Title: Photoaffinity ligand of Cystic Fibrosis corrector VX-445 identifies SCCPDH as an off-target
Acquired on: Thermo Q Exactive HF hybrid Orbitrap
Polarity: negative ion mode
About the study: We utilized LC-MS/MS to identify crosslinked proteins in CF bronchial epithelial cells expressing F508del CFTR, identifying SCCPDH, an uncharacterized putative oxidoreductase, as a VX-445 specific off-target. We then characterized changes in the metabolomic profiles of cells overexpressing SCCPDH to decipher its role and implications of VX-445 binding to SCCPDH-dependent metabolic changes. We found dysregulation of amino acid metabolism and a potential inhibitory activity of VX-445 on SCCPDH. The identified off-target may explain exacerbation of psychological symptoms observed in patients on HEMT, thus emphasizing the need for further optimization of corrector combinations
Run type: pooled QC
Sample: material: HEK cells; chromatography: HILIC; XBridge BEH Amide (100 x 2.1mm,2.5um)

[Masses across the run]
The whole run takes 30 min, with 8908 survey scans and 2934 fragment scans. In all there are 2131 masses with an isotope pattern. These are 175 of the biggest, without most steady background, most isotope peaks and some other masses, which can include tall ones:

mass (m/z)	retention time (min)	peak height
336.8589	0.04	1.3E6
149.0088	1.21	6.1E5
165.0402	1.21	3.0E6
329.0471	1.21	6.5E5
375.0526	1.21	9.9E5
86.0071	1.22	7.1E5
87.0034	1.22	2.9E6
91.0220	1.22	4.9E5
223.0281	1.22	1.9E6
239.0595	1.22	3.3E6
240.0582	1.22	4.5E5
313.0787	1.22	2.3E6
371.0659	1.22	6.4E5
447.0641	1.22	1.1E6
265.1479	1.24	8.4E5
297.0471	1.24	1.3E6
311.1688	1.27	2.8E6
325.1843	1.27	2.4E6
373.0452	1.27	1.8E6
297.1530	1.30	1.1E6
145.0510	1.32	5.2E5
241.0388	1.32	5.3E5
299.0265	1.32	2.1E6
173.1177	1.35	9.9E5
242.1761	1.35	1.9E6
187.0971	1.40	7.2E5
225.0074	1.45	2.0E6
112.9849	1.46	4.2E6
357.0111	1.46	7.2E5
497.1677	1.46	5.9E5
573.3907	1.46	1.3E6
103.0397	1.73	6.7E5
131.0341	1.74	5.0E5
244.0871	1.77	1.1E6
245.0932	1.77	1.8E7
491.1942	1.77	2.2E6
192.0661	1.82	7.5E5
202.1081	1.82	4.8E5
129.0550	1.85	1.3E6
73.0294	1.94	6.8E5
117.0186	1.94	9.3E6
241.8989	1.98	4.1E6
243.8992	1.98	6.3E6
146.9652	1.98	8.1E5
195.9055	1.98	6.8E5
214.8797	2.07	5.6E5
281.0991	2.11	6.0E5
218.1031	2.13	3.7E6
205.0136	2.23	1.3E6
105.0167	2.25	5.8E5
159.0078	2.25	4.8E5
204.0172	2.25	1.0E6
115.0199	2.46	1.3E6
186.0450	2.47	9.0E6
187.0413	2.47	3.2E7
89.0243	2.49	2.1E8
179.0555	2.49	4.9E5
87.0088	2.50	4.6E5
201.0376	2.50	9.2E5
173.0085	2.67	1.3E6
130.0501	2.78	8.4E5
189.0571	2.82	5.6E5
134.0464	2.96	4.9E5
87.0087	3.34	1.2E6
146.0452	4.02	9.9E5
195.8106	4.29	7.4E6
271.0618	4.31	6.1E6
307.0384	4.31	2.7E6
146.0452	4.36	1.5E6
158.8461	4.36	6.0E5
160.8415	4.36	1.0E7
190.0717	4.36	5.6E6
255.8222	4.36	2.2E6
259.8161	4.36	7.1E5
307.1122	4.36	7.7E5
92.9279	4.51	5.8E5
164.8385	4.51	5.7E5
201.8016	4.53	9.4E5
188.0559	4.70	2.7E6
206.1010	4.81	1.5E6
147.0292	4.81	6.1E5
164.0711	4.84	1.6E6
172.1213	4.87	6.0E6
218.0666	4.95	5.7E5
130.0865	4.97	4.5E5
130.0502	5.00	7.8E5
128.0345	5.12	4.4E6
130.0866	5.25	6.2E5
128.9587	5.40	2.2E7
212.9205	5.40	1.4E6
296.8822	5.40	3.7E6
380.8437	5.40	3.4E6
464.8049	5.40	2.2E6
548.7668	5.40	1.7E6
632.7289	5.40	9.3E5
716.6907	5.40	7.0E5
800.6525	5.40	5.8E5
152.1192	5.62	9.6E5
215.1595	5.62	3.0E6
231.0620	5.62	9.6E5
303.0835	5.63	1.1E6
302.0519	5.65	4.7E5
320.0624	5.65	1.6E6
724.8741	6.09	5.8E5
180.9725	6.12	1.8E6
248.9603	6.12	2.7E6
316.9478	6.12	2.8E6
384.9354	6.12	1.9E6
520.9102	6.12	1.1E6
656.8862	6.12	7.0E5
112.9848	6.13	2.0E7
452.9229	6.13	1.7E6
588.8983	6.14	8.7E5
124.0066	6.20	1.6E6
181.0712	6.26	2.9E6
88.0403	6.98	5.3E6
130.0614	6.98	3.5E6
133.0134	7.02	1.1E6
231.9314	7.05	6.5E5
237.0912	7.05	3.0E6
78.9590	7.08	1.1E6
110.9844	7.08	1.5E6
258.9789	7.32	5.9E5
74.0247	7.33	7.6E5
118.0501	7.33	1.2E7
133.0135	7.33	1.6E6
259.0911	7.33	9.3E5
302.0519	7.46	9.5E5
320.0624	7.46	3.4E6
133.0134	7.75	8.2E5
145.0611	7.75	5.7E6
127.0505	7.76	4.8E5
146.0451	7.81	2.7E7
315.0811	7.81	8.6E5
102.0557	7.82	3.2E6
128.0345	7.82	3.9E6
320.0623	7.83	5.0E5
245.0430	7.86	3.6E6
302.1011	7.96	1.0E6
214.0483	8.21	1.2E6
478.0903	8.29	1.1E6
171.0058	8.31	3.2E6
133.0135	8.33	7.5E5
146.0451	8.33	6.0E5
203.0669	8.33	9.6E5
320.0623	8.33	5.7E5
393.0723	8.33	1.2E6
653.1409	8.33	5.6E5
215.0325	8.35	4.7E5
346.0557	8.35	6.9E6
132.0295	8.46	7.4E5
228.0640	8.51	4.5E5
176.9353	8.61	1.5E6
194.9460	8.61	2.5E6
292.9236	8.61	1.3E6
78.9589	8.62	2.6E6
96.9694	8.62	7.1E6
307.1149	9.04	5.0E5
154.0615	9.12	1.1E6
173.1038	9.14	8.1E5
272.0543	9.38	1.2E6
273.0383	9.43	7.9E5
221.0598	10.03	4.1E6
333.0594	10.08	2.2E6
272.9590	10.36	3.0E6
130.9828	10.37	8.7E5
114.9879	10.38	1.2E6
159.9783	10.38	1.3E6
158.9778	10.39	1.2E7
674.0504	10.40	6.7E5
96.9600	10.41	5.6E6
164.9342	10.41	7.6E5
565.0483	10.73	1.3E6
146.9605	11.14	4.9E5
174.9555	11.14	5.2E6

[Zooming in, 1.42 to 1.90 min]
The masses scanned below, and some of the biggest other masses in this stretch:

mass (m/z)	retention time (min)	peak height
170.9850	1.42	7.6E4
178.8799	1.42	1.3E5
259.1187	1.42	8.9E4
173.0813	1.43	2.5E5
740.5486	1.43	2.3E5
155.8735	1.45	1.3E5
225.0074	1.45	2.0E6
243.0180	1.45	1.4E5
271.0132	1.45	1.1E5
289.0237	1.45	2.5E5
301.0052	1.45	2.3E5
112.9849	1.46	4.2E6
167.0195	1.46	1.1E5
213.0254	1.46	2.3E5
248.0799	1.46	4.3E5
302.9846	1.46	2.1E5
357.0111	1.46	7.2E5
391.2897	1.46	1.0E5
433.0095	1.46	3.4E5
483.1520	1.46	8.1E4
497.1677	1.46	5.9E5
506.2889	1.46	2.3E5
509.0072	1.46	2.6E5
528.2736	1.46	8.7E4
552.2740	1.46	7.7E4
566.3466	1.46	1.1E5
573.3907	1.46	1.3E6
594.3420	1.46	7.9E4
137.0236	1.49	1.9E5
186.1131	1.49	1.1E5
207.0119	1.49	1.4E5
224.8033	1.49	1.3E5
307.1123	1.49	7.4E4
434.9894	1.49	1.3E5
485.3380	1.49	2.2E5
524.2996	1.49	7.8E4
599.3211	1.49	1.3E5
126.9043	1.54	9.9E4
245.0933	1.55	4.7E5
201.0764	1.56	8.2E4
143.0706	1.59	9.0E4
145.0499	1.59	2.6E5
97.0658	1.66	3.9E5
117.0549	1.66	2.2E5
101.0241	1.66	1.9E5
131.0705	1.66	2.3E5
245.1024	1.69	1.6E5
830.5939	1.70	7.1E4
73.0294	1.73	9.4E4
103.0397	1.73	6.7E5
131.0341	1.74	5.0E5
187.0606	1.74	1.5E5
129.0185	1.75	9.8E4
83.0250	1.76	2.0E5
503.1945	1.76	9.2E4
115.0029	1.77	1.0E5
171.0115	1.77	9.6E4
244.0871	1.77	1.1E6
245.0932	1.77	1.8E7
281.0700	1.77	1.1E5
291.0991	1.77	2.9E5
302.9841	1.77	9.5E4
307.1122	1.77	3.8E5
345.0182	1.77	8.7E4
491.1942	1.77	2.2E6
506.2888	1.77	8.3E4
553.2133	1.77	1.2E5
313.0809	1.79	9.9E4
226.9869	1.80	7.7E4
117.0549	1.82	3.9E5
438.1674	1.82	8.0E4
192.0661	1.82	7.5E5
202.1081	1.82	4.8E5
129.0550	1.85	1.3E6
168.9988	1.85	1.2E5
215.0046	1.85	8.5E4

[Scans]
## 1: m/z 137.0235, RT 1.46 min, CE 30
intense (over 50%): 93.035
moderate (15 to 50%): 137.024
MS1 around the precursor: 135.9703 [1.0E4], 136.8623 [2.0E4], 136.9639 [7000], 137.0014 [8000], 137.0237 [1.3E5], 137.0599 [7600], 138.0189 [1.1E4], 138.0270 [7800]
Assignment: Tentatively Salicylic acid, O=C(O)c1ccccc1O (C7H6O3, [M-H]-). (p = 0.50).
Annotated peaks:
- 93.035 C6H5O- (CO2 lost)
- 137.024 precursor
Candidates for C7H6O3 [M-H]-, with the chance of each:
- Salicylic acid, O=C(O)c1ccccc1O (0.50)
- 4-Hydroxybenzoic acid, O=C(O)c1ccc(O)cc1 (0.07)
- 3,4-Dihydroxybenzaldehyde, O=Cc1ccc(O)c(O)c1 (0.04)
- other (0.39)

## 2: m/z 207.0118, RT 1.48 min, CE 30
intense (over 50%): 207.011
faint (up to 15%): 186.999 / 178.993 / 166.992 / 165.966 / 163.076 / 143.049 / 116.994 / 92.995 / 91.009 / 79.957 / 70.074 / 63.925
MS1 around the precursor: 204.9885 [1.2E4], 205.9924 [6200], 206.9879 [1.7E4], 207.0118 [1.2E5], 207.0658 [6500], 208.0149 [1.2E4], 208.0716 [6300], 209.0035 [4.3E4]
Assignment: C10H7O3S-; most likely C10H8O3S as [M-H]-. No structure assigned. (p = 0.99).
Annotated peaks:
- 143.049 C10H7O- (O2S lost)
- 207.011 precursor
Candidates for C10H8O3S [M-H]-, with the chance of each:
- 2-Naphthalenesulfonic acid, O=S(=O)(O)c1ccc2ccccc2c1 (0.47)
- 1-naphthalenesulfonate, O=S(=O)(O)c1cccc2ccccc12 (0.33)
- other (0.20)

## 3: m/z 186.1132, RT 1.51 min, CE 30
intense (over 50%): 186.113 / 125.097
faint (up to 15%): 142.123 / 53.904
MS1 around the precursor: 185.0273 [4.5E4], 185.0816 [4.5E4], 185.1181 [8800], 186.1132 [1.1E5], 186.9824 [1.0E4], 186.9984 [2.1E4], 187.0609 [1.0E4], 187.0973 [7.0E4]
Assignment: C9H16NO3-; most likely C9H17NO3 as [M-H]-. No structure assigned. (p = 0.85).
Annotated peaks:
- 125.097 C8H13O- (CH3NO2 lost)
- 142.123 C8H16NO- (CO2 lost)
- 186.113 precursor
Candidates for C9H17NO3 [M-H]-, with the chance of each:
- 3-(2-amino-2-oxoethyl)-5-methylhexanoic acid, CC(C)CC(CC(N)=O)CC(=O)O (0.11)
- 2-Amino-8-oxononanoic acid, CC(=O)CCCCCC(N)C(=O)O (0.03)
- other (0.86)

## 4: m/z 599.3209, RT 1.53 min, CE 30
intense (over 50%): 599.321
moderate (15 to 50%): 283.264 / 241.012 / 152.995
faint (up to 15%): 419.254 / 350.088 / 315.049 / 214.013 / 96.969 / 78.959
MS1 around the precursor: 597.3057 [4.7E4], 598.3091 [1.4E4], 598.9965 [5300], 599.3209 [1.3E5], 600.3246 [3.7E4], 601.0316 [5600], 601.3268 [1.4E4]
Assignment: Fragments are those of a lysophosphatidylinositol. Mass fits LPI 18:0, C27H53O12P, as [M-H]-. Branching and the place of the chain on the backbone are not determined.
Annotated peaks:
- 78.959 O3P-
- 96.969 H2O4P-
- 152.995 C3H6O5P-
- 283.264 C18H35O2-
- 419.254 C21H40O6P-
- 599.321 precursor

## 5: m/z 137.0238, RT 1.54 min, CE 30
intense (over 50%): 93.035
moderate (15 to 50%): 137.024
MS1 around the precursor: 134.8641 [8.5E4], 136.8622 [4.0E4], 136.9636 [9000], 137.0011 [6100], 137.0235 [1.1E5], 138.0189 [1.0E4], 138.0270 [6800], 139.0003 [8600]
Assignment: C7H5O3-; most likely C7H6O3 as [M-H]-. No structure assigned. (p = 0.87).
Annotated peaks:
- 93.035 C6H5O- (CO2 lost)
- 137.024 precursor
Candidates for C7H6O3 [M-H]-, with the chance of each:
- Salicylic acid, O=C(O)c1ccccc1O (0.32)
- 4-Hydroxybenzoic acid, O=C(O)c1ccc(O)cc1 (0.04)
- 3-hydroxybenzoic acid, O=C(O)c1cccc(O)c1 (0.03)
- other (0.61)

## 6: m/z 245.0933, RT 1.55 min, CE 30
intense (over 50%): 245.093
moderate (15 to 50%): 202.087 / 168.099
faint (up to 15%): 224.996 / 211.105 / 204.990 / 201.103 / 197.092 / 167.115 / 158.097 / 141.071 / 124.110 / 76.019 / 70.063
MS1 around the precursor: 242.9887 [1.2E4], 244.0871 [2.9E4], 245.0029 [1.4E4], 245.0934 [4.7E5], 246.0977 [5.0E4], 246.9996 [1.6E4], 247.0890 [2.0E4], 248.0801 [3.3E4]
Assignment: C13H13N2O3-; most likely C13H14N2O3 as [M-H]-. No structure assigned. (p = 0.82).
Annotated peaks:
- 141.071 C11H9-
- 158.097 C11H12N- (C2HNO3 lost)
- 201.103 C12H13N2O- (CO2 lost)
- 202.087 C12H12NO2- (HNCO lost)
- 245.093 precursor

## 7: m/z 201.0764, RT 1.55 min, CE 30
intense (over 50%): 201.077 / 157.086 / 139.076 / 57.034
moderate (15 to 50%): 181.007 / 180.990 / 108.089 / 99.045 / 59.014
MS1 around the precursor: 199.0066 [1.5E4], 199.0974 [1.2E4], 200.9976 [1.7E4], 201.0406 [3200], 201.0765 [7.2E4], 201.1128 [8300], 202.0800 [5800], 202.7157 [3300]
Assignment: Composition C9H13O5-; not identified further. (p = 1.00).
Annotated peaks:
- 57.034 C3H5O-
- 59.014 C2H3O2-
- 99.045 C5H7O2-
- 139.076 C8H11O2- (CH2O3 lost)
- 157.086 C8H13O3- (CO2 lost)
- 201.077 precursor

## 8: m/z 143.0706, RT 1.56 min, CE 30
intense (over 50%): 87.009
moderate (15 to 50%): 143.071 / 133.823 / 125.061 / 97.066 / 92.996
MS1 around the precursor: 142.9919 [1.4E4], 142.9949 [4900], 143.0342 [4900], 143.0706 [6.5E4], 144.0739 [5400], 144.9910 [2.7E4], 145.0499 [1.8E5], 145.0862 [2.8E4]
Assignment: Composition C7H11O3-; not identified further. (p = 1.00).
Annotated peaks:
- 87.009 C3H3O3- (C4H8 lost)
- 97.066 C6H9O- (CH2O2 lost)
- 125.061 C7H9O2- (H2O lost)
- 143.071 precursor

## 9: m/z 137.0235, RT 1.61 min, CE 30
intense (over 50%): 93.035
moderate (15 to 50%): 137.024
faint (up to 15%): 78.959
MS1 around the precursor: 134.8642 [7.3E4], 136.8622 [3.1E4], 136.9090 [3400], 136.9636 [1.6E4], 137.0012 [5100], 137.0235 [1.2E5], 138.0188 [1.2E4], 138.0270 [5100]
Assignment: Tentatively Salicylic acid, O=C(O)c1ccccc1O (C7H6O3, [M-H]-). (p = 0.50). Likely class: Benzene and substituted derivatives.
Annotated peaks:
- 93.035 C6H5O- (CO2 lost)
- 137.024 precursor
Candidates for C7H6O3 [M-H]-, with the chance of each:
- Salicylic acid, O=C(O)c1ccccc1O (0.50)
- 4-Hydroxybenzoic acid, O=C(O)c1ccc(O)cc1 (0.07)
- 3,4-Dihydroxybenzaldehyde, O=Cc1ccc(O)c(O)c1 (0.04)
- other (0.39)

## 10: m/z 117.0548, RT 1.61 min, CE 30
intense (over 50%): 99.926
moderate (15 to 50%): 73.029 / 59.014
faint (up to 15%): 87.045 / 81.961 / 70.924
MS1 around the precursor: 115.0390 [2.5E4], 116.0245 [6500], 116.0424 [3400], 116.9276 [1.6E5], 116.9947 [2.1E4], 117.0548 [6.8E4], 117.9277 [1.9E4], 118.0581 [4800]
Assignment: Composition C5H9O3-; not identified further. The spectrum may be mixed.

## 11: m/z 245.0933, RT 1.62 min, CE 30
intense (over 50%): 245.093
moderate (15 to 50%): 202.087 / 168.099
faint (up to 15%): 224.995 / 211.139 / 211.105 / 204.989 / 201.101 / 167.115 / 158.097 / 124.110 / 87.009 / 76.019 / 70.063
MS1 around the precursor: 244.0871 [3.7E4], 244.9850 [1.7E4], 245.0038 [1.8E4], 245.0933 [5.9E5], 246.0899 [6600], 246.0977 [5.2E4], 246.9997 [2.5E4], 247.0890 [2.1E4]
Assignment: C13H13N2O3-; most likely C13H14N2O3 as [M-H]-. No structure assigned. (p = 0.82).
Annotated peaks:
- 87.009 C3H3O3-
- 158.097 C11H12N- (C2HNO3 lost)
- 201.101 C12H13N2O- (CO2 lost)
- 202.087 C12H12NO2- (HNCO lost)
- 245.093 precursor

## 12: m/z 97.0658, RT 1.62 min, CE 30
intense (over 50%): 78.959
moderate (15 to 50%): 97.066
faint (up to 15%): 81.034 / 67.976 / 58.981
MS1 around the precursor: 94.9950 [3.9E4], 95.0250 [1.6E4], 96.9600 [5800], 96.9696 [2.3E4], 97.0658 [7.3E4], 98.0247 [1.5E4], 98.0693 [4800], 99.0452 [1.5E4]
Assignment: Best ion formula, uncertain: C6H9O-. Some main peaks are unassigned, so the spectrum may be mixed.

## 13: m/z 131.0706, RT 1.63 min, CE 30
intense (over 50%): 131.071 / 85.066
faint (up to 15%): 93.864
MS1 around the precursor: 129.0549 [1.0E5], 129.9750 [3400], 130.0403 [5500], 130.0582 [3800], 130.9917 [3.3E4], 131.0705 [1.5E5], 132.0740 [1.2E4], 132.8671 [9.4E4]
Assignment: Composition C6H11O3-; not identified further. This scan alone may not settle the call. (p = 0.98).
Annotated peaks:
- 85.066 C5H9O- (CH2O2 lost)
- 131.071 precursor

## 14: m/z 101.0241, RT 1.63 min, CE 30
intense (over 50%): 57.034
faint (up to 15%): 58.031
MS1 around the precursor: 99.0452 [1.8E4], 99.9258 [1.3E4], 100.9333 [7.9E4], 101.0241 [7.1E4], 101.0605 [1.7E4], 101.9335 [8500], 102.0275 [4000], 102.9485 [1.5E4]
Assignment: C4H5O3-; most likely C4H6O3 as [M-H]-. No structure assigned. This scan alone may not settle the call. (p = 0.84) The spectrum may be mixed.
Annotated peaks:
- 57.034 C3H5O- (CO2 lost)
Candidates for C4H6O3 [M-H]-, with the chance of each:
- Acetoacetic acid, CC(=O)CC(=O)O (0.29)
- Succinic acid semialdehyde, O=CCCC(=O)O (0.07)
- buta-1,3-diene-1,1,4-triol, OC=CC=C(O)O (0.07)
- other (0.57)

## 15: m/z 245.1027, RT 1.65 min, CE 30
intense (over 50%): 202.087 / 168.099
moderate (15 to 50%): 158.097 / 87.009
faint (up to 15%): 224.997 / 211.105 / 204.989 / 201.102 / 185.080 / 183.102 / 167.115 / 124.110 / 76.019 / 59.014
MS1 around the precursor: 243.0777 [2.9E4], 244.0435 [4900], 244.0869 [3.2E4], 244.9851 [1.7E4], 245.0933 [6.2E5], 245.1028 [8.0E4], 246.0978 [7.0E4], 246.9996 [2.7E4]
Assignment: No annotation. The spectrum may be mixed.

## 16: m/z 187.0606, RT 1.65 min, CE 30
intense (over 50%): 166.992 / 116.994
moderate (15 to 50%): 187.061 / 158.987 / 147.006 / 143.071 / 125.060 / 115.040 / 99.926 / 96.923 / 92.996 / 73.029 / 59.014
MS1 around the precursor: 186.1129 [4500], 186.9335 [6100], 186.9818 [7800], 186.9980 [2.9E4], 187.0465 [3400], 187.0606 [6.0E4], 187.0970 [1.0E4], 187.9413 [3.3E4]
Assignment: C8H11O5-; most likely C8H12O5 as [M-H]-. No structure assigned.

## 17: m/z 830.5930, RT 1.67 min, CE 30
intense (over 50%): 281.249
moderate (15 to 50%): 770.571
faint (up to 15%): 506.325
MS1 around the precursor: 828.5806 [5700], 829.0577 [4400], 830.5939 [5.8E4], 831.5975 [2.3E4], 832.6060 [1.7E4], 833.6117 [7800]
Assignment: phosphatidylcholine; PC 18:1_18:1; C44H84NO8P; [M+HCOO]-.
Annotated peaks:
- 281.249 C18H33O2-
- 506.325 C25H49NO7P-
- 770.571 C43H81NO8P- (C2H4O2 lost)

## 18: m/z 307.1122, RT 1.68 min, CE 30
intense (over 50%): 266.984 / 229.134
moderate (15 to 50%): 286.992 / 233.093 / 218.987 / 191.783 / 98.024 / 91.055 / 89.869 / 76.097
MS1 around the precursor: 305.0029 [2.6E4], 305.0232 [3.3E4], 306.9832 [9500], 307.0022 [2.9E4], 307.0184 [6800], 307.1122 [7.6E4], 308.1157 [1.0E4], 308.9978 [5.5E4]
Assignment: Composition C15H19N2O3S-; not identified further. Some main peaks are unassigned, so the spectrum may be mixed.

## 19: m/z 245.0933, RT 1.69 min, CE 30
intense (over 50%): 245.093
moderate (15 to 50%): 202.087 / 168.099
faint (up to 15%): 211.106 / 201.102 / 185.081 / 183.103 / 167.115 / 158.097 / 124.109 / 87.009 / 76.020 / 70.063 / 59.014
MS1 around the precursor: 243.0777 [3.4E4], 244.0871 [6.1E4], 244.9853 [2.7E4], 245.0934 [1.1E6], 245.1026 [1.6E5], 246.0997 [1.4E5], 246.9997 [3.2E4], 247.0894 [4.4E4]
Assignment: C13H13N2O3-; most likely C13H14N2O3 as [M-H]-. No structure assigned. (p = 0.80).
Annotated peaks:
- 59.014 C2H3O2-
- 87.009 C3H3O3-
- 158.097 C11H12N- (C2HNO3 lost)
- 201.102 C12H13N2O- (CO2 lost)
- 202.087 C12H12NO2- (HNCO lost)
- 245.093 precursor

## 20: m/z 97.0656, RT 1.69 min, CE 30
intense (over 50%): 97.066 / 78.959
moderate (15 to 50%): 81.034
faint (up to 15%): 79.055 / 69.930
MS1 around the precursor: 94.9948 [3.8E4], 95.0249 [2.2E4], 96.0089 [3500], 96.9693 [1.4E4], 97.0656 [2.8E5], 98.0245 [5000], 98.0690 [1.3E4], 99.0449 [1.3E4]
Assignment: Composition C6H9O-; not identified further.

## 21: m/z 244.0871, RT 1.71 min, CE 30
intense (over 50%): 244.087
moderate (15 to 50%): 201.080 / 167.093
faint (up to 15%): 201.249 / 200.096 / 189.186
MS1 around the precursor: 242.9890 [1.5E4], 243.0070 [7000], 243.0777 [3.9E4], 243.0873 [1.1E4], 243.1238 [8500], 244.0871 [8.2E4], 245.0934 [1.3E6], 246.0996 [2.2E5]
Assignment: Neutral losses: HNCO to 201.080, CO2 to 200.096.

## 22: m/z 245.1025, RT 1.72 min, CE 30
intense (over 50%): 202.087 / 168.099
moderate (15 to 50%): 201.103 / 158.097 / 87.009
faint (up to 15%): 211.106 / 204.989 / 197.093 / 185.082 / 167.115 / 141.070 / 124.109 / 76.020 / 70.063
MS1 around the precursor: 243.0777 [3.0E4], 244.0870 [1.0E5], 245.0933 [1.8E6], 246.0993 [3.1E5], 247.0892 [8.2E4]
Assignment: Unknown. The spectrum may be mixed.

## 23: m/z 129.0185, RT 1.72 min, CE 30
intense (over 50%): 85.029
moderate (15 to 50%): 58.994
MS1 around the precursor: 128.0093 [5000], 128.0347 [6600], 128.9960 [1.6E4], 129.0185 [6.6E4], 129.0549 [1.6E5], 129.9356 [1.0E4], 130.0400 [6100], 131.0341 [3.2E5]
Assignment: C5H5O4-; most likely C5H6O4 as [M-H]-. No structure assigned. (p = 0.96).
Annotated peaks:
- 85.029 C4H5O2- (CO2 lost)
Candidates for C5H6O4 [M-H]-, with the chance of each:
- Itaconic acid, C=C(CC(=O)O)C(=O)O (0.12)
- other (0.88)

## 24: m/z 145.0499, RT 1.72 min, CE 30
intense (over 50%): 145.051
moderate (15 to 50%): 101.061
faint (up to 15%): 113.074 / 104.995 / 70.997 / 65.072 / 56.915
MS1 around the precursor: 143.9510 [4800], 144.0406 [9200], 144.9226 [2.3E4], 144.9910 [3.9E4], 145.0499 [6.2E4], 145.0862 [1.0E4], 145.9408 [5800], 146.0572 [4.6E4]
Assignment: Best ion formula, uncertain: C6H9O4-. The spectrum may be mixed.

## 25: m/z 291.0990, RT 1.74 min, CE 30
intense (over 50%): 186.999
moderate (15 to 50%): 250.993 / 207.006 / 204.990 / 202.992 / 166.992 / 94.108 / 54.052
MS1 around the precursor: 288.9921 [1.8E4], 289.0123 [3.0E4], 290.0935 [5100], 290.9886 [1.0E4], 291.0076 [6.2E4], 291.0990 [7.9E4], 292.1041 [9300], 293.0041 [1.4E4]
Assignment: Elutes with scan 11, and together they fit one molecule, C13H14N2O3, as [M-H]- there and [M+HCOO]- here. The ion is then C14H15N2O5-.

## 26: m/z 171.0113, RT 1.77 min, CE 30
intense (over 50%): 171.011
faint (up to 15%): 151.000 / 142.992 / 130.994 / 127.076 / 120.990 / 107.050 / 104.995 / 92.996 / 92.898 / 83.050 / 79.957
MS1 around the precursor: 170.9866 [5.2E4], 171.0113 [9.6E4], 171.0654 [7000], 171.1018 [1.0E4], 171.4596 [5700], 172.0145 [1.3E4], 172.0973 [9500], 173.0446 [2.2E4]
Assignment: Tentatively p-Toluenesulfonic acid, Cc1ccc(S(=O)(=O)O)cc1 (C7H8O3S, [M-H]-).

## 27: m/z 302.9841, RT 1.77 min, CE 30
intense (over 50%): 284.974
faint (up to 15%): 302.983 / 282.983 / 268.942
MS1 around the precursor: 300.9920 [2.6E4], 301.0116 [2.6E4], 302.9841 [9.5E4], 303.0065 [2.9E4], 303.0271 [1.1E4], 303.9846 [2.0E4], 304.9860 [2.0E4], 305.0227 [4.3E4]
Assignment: Likely inorganic or metal-containing ion. (p = 0.80)

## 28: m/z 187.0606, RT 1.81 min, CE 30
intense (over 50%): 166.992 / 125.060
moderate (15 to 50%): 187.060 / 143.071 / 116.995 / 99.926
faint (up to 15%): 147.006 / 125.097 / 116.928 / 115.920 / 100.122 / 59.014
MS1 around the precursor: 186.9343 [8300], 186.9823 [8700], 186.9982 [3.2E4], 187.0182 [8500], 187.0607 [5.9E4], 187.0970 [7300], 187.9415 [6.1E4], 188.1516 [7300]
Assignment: C8H11O5-; most likely C8H12O5 as [M-H]-. No structure assigned. The spectrum may be mixed.

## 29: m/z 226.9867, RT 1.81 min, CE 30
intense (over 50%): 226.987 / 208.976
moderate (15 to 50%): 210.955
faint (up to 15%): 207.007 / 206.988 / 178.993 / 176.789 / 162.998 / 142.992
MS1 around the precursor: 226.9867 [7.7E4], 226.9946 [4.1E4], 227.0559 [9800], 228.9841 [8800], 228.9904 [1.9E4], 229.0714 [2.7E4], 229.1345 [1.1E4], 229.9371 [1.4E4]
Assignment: Likely inorganic or metal-containing ion. (p = 0.80)

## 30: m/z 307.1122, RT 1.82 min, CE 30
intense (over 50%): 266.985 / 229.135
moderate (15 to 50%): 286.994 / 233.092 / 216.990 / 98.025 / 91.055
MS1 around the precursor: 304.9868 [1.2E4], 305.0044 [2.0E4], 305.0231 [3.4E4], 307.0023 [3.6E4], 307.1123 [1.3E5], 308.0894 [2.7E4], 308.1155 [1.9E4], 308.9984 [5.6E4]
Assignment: Tentatively benzylpenilloic acid, CC1(C)SC(CNC(=O)Cc2ccccc2)NC1C(=O)O (C15H20N2O3S, [M-H]-). (p = 0.70).
Annotated peaks:
- 91.055 C7H7-
- 98.025 C4H4NO2-
- 229.135 C14H17N2O- (CH2O2S lost)
- 233.092 C12H13N2O3- (C3H6S lost)
Candidates for C15H20N2O3S [M-H]-, with the chance of each:
- benzylpenilloic acid, CC1(C)SC(CNC(=O)Cc2ccccc2)NC1C(=O)O (0.70)
- other (0.30)

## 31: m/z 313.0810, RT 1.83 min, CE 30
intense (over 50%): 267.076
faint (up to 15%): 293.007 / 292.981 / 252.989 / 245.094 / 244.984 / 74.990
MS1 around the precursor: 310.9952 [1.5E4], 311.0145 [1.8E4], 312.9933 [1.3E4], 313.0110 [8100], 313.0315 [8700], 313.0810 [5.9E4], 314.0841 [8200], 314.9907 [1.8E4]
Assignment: This mass peaks at the same time as that of scan 11, and together they fit one molecule, C13H14N2O3, as [M-H]- there and [M-H+HCOONa]- here. So this ion is probably C14H14N2NaO5-.
Annotated peaks:
- 245.094 C13H13N2O3- (CHNaO2 lost)
- 267.076 C13H12N2NaO3- (CH2O2 lost)

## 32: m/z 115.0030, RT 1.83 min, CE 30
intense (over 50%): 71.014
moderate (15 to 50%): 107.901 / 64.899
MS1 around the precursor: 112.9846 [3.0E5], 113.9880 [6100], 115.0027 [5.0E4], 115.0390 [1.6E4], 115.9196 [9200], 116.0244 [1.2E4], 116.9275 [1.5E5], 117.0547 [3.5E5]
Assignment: C4H3O4-; most likely C4H4O4 as [M-H]-. No structure assigned. (p = 0.92).
Annotated peaks:
- 71.014 C3H3O2- (CO2 lost)
Candidates for C4H4O4 [M-H]-, with the chance of each:
- Fumaric acid, O=C(O)C=CC(=O)O (0.38)
- 2-methyl-3-oxooxirane-2-carboxylic acid, CC1(C(=O)O)OC1=O (0.04)
- 3-hydroxy-4-oxobut-2-enoic acid, O=CC(O)=CC(=O)O (0.03)
- other (0.55)

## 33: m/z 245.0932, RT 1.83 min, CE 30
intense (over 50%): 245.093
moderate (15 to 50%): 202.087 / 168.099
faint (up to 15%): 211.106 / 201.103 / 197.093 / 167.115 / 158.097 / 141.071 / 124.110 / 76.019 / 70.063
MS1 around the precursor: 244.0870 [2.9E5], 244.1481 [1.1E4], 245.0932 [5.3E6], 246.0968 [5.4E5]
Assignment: C13H13N2O3-; most likely C13H14N2O3 as [M-H]-. No structure assigned. (p = 0.82).
Annotated peaks:
- 141.071 C11H9-
- 158.097 C11H12N- (C2HNO3 lost)
- 201.103 C12H13N2O- (CO2 lost)
- 202.087 C12H12NO2- (HNCO lost)
- 245.093 precursor

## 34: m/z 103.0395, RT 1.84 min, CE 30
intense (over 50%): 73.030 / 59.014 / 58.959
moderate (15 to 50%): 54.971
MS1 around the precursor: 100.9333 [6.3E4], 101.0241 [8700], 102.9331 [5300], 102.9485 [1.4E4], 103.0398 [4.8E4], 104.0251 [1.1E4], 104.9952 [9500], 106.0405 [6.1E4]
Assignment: Best ion formula, uncertain: C4H7O3-. (p = 0.86).
Annotated peaks:
- 59.014 C2H3O2- (C2H4O lost)
- 73.030 C3H5O2- (CH2O lost)

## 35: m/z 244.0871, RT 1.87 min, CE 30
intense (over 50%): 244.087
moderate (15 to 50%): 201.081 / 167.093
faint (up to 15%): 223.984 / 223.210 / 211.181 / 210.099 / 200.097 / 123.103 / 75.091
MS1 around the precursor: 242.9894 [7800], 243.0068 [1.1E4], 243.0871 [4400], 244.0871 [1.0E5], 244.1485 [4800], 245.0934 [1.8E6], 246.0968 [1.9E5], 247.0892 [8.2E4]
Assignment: Neutral losses: H2S to 210.099, HNCO to 201.081, CO2 to 200.097.

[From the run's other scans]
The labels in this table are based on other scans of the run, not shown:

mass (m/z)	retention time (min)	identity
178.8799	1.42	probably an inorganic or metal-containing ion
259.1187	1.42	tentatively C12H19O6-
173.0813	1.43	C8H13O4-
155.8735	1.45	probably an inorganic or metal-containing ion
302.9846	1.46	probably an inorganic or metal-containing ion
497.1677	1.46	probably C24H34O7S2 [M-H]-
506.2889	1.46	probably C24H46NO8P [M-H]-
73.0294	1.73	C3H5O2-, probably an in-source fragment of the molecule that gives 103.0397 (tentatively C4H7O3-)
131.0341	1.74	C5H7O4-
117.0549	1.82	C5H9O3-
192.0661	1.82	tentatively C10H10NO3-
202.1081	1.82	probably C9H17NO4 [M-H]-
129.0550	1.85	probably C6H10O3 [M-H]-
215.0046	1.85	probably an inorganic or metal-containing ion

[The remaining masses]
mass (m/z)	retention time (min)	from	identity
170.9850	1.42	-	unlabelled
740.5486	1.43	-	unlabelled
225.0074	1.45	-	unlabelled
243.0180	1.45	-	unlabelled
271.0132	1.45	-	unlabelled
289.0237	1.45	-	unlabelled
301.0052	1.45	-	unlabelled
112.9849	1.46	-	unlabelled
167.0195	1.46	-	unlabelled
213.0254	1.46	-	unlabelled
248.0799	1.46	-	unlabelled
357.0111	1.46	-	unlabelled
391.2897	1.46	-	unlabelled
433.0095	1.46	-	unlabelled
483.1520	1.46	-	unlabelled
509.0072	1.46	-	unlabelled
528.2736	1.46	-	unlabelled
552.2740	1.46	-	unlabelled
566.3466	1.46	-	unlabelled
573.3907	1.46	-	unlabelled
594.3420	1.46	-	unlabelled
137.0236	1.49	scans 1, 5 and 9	tentatively Salicylic acid, C7H6O3 [M-H]-
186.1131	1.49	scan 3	probably C9H17NO3 [M-H]-
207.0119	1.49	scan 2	probably C10H8O3S [M-H]-
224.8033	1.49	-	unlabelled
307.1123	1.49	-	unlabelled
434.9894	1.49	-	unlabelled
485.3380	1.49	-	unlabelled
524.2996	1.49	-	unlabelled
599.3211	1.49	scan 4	LPI 18:0, C27H53O12P [M-H]-
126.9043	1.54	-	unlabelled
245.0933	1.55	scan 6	probably C13H14N2O3 [M-H]-
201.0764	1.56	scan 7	C9H13O5-
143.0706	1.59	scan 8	C7H11O3-
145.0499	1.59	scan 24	tentatively C6H9O4- (the spectrum may be mixed)
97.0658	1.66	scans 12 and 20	tentatively C6H9O- (the spectrum may be mixed)
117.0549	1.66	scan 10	probably C5H9O3- (the spectrum may be mixed)
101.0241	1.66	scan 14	probably C4H6O3 [M-H]- (the spectrum may be mixed)
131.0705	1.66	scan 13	probably C6H11O3-
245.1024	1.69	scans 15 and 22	unlabelled
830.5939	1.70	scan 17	PC 18:1_18:1, C44H84NO8P [M+HCOO]-
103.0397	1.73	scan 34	tentatively C4H7O3-
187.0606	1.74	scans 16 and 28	probably C8H12O5 [M-H]-
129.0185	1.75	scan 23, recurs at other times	probably C5H6O4 [M-H]- (perhaps background, or a peak's tail)
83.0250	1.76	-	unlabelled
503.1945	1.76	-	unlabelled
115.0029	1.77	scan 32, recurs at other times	probably C4H4O4 [M-H]- (perhaps background, or a peak's tail)
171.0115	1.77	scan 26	tentatively p-Toluenesulfonic acid, C7H8O3S [M-H]-, usually a lab contaminant
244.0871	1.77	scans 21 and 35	unlabelled
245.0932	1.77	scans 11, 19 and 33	probably C13H14N2O3 [M-H]-
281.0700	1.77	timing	probably [M+Cl]- of the molecule that gives 245.0932 (C13H14N2O3)
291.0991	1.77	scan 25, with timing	probably [M+HCOO]- of the molecule that gives 245.0932 (C13H14N2O3)
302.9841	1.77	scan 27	probably an inorganic or metal-containing ion
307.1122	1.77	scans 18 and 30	tentatively benzylpenilloic acid, C15H20N2O3S [M-H]-
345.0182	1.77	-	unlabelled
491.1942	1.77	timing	probably [2M-H]- of the molecule that gives 245.0932 (C13H14N2O3)
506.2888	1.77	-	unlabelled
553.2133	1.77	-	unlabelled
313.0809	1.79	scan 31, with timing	probably [M-H+HCOONa]- of the molecule that gives 245.0932 (C13H14N2O3)
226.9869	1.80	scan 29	probably an inorganic or metal-containing ion
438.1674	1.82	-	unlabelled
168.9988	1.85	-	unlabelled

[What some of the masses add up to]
- At 1.77 min, 5 masses probably come from one molecule, C13H14N2O3: 245.0932 [M-H]-, 291.0991 [M+HCOO]-, 281.0700 [M+Cl]-, 313.0809 [M-H+HCOONa]- and 491.1942 [2M-H]-.